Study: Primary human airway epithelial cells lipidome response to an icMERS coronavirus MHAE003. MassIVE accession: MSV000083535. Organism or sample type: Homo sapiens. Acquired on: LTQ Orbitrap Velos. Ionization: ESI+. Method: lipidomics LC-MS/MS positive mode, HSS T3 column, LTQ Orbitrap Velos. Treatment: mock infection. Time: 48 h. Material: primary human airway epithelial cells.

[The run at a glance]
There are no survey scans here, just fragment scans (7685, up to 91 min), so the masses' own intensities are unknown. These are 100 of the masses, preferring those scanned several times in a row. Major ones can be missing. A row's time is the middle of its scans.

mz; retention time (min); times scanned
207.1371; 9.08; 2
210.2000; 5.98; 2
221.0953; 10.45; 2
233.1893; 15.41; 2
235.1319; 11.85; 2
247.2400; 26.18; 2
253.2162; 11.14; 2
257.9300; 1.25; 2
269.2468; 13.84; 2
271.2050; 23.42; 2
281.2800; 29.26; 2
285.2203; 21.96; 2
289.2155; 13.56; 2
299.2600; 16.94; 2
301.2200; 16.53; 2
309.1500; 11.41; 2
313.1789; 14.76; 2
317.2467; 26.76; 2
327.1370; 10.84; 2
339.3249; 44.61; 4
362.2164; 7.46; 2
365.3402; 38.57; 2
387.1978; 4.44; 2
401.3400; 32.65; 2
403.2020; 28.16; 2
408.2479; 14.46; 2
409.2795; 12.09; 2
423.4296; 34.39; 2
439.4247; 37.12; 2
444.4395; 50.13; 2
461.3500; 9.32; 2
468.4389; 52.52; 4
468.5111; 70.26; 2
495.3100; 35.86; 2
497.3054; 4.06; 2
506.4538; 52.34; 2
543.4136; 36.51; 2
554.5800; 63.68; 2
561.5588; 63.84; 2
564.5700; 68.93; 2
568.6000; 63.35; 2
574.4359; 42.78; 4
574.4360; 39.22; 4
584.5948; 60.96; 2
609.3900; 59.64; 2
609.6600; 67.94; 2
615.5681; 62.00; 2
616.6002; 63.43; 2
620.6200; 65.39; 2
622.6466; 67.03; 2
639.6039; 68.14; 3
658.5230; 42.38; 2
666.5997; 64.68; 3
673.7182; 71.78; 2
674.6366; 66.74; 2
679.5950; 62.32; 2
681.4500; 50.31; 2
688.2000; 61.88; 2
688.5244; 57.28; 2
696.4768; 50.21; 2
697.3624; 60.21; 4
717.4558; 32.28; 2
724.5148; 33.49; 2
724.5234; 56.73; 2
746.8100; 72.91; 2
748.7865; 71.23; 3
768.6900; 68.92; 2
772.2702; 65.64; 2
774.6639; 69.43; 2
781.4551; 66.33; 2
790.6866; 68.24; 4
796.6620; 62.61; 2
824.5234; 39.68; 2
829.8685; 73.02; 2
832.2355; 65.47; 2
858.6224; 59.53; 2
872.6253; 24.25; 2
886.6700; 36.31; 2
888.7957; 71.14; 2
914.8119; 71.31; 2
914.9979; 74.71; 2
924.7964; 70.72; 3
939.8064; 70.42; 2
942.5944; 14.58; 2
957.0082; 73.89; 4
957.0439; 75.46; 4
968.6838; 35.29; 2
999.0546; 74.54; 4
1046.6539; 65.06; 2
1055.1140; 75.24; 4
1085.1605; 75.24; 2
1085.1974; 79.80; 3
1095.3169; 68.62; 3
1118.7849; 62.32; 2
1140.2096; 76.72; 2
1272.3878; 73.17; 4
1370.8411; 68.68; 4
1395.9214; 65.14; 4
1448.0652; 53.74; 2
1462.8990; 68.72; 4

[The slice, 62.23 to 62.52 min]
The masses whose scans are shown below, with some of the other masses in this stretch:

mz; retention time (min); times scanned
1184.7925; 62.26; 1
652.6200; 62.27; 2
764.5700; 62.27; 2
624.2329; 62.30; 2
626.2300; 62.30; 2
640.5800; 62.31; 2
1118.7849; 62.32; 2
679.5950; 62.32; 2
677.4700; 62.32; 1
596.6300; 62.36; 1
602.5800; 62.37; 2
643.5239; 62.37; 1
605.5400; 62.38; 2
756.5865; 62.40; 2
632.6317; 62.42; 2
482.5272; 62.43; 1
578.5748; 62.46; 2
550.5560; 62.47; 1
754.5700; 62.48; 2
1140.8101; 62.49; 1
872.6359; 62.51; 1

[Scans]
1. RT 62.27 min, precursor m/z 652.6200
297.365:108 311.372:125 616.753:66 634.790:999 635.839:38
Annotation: Ion formula C41H82NO4+; adduct and structure open. This scan alone may not settle the call. Much of the strong signal is not assigned to this ion.

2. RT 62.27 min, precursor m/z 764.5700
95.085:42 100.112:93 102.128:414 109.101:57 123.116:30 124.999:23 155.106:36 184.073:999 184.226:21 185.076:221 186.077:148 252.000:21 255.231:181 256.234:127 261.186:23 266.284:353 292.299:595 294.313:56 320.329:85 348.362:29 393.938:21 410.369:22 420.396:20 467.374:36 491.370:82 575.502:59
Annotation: Low-mass fragments fit 109.101 C8H13+, 102.128 C6H16N+, 100.112 C6H14N+.

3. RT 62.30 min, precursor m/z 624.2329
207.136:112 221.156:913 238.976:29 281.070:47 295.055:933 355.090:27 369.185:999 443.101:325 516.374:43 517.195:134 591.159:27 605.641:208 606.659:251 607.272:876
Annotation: Reads as siloxane background ion. This scan alone may not settle the call.

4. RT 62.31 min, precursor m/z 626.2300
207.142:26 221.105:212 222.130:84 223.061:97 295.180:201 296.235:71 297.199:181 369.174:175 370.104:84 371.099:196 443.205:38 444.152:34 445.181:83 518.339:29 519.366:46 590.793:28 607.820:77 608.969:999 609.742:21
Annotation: Reads as siloxane background ion. This scan alone may not settle the call.

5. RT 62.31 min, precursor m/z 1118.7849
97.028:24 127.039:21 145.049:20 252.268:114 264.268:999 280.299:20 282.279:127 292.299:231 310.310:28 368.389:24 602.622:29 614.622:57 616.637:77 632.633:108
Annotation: Tentatively CCCCCCCCCCCCCC=CC(O)C(COC1OC(CO)C(OC2OC(CO)C(OC3OC(CO)C(O)C(O)C3O)C(O)C2O)C(O)C1O)NC(=O)CCCCCCCCCCCCCCCCCCCCCCC or a related isomer (C60H113NO18, [M+H-H2O]+).
Structure candidates for C60H113NO18 [M+H-H2O]+, most likely first: CCCCCCCCCCCCCC=CC(O)C(COC1OC(CO)C(OC2OC(CO)C(OC3OC(CO)C(O)C(O)C3O)C(O)C2O)C(O)C1O)NC(=O)CCCCCCCCCCCCCCCCCCCCCCC, p=25% | CCCCCCCCCCCCCC=CC(O)C(COC1OC(CO)C(O)C(OC2OC(CO)C(O)C(O)C2O)C1OC1OC(CO)C(O)C(O)C1O)NC(=O)CCCCCCCCCCCCCCCCCCCCCCC, p=7% | CCCCCCCCCCCCCC=CC(O)C(COC1OC(COC2OC(CO)C(OC3OC(CO)C(O)C(O)C3O)C(O)C2O)C(O)C(O)C1O)NC(=O)CCCCCCCCCCCCCCCCCCCCCCC, p=6% | iGb3Cer d18:1/24:0, CCCCCCCCCCCCCC=CC(O)C(COC1OC(CO)C(OC2OC(CO)C(O)C(OC3OC(CO)C(O)C(O)C3O)C2O)C(O)C1O)NC(=O)CCCCCCCCCCCCCCCCCCCCCCC, p=6% | not listed, p=56%
Peak formulas, by exact mass: m/z 632.633 C42H82NO2+ | m/z 616.637 C42H82NO+ | m/z 292.299 C20H38N+ | m/z 282.279 C18H36NO+ | m/z 264.268 C18H34N+ | m/z 252.268 C17H34N+

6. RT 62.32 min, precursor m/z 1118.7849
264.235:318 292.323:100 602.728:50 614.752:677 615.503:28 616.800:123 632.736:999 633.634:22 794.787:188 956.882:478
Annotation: Ion formula C60H112NO17+; adduct and structure open. This scan alone may not settle the call.

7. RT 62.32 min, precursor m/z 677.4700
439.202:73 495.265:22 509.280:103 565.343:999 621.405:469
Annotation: Tentative composition C43H66O4P+.
Peak formulas, by exact mass: m/z 621.405 C39H58O4P+ loss of C4H8 | m/z 565.343 C35H50O4P+ loss of C8H16 | m/z 509.280 C31H42O4P+ loss of C12H24 | m/z 439.202 C26H32O4P+

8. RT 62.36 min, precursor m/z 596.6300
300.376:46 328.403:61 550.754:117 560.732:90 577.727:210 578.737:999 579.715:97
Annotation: Tentative composition C39H82NO2+. This scan alone may not settle the call.

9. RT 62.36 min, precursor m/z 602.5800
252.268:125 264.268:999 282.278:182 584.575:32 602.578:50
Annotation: Tentatively the lipid Cer 40:2;O2 (C40H77NO3, [M+H-H2O]+).
Peak formulas, by exact mass: m/z 282.278 C18H36NO+ | m/z 264.268 C18H34N+ | m/z 252.268 C17H34N+

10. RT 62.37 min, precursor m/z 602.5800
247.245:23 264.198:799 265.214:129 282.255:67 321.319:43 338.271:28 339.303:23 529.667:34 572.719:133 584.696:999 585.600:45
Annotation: Ion formula C40H76NO2+; adduct and structure open. This scan alone may not settle the call. Much of the strong signal is not assigned to this ion.

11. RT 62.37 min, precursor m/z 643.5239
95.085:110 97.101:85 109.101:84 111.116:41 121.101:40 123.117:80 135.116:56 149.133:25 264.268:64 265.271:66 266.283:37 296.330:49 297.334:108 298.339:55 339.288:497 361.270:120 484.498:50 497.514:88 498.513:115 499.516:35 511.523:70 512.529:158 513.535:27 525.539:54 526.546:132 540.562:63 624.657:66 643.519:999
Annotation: Low-mass fragments fit 135.116 C10H15+, 123.117 C9H15+, 121.101 C9H13+, 111.116 C8H15+, 109.101 C8H13+, 97.101 C7H13+, 95.085 C7H11+. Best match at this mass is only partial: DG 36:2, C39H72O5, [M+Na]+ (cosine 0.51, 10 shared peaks).

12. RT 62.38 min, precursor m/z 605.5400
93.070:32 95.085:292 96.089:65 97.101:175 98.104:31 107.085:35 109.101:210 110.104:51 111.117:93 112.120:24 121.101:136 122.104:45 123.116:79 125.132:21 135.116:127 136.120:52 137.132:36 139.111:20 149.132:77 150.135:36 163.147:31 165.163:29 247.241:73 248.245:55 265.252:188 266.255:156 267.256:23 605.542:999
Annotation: Low-mass fragments fit 165.163 C12H21+, 163.147 C12H19+, 149.132 C11H17+, 137.132 C10H17+, 135.116 C10H15+, 125.132 C9H17+, 123.116 C9H15+, 121.101 C9H13+, 111.117 C8H15+, 109.101 C8H13+, 107.085 C8H11+, 97.101 C7H13+, 95.085 C7H11+, 93.070 C7H9+. Ranked ion formulas (unconfirmed): C39H74O2P+, score 0.81. The first would be C39H73O2P as [M+H]+.

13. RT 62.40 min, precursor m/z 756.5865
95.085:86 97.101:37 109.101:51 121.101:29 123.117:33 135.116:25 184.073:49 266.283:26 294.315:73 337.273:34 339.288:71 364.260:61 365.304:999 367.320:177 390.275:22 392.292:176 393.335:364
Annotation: Ion formula C43H83NO7P+; adduct and structure open. Class: Glycerophospholipids.
Peak formulas, by exact mass: m/z 393.335 C25H45O3+ | m/z 367.320 C23H43O3+ | m/z 365.304 C23H41O3+ | m/z 339.288 C21H39O3+ | m/z 294.315 C20H40N+ | m/z 184.073 C5H15NO4P+ | m/z 109.101 C8H13+ | m/z 95.085 C7H11+

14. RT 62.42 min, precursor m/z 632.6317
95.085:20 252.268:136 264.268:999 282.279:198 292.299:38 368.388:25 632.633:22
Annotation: Fragments are those of a ceramide. Mass fits Cer 18:1;O2/24:0, C42H83NO3, as [M+H-H2O]+.
Peak formulas, by exact mass: m/z 632.633 C42H82NO2+ precursor | m/z 282.279 C18H36NO+ | m/z 264.268 C18H34N+ | m/z 252.268 C17H34N+

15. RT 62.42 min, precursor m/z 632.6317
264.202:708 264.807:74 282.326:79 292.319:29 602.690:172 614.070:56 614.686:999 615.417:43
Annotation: Ion formula C42H82NO2+; adduct and structure open. This scan alone may not settle the call. Much of the strong signal is not assigned to this ion.

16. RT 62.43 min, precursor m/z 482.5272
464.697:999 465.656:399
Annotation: Tentative composition C32H68NO+.

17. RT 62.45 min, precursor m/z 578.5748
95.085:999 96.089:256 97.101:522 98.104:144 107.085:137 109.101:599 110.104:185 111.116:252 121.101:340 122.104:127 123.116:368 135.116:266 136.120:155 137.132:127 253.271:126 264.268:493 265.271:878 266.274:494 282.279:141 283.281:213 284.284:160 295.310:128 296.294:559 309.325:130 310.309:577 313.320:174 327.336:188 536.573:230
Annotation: Low-mass fragments fit 137.132 C10H17+, 135.116 C10H15+, 123.116 C9H15+, 121.101 C9H13+, 111.116 C8H15+, 109.101 C8H13+, 107.085 C8H11+, 97.101 C7H13+, 95.085 C7H11+.

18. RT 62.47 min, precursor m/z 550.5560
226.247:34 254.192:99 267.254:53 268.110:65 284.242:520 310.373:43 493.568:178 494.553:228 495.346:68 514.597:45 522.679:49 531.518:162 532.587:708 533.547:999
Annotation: Tentative composition C36H72NO2+. This scan alone may not settle the call.

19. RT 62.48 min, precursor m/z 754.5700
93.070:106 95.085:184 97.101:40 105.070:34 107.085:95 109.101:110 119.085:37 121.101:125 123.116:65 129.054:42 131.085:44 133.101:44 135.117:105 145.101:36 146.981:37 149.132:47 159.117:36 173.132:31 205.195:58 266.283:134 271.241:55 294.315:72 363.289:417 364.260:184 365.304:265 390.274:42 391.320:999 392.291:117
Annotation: Ion formula C43H81NO7P+; adduct and structure open.
Peak formulas, by exact mass: m/z 391.320 C25H43O3+ | m/z 390.274 C20H41NO4P+ | m/z 365.304 C23H41O3+ | m/z 364.260 C18H39NO4P+ | m/z 363.289 C23H39O3+ | m/z 294.315 C20H40N+ | m/z 271.241 C20H31+ | m/z 266.283 C18H36N+ | m/z 205.195 C15H25+ | m/z 149.132 C11H17+ | m/z 135.117 C10H15+ | m/z 133.101 C10H13+ | m/z 131.085 C10H11+ | m/z 129.054 C6H9O3+ | m/z 123.116 C9H15+ | m/z 121.101 C9H13+ | m/z 109.101 C8H13+ | m/z 107.085 C8H11+ | m/z 95.085 C7H11+ | m/z 93.070 C7H9+

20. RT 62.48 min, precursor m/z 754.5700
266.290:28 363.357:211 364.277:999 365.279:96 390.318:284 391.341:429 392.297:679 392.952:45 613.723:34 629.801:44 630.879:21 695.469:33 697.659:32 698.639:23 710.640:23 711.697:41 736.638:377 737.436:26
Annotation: Tentative composition C43H81NO7P+.

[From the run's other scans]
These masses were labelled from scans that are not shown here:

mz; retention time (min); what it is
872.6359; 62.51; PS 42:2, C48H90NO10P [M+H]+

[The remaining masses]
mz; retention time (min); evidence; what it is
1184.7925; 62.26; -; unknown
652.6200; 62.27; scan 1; probably C41H82NO4+ (the spectrum may be mixed)
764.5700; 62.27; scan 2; unknown
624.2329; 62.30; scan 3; probably a siloxane background ion
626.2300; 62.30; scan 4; probably a siloxane background ion
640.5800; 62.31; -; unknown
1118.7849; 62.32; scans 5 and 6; tentatively CCCCCCCCCCCCCC=CC(O)C(COC1OC(CO)C(OC2OC(CO)C(OC3OC(CO)C(O)C(O)C3O)C(O)C2O)C(O)C1O)NC(=O)CCCCCCCCCCCCCCCCCCCCCCC or an isomer, C60H113NO18 [M+H-H2O]+
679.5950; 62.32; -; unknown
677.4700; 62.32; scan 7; tentatively C43H66O4P+
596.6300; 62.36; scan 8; tentatively C39H82NO2+
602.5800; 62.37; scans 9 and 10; tentatively Cer 40:2;O2, C40H77NO3 [M+H-H2O]+
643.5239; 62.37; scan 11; unknown
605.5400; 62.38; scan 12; unknown
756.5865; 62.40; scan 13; C43H83NO7P+
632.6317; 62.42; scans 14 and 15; Cer 18:1;O2/24:0, C42H83NO3 [M+H-H2O]+
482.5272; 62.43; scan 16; tentatively C32H68NO+
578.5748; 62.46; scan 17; unknown
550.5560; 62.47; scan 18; tentatively C36H72NO2+
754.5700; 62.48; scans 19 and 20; C43H81NO7P+
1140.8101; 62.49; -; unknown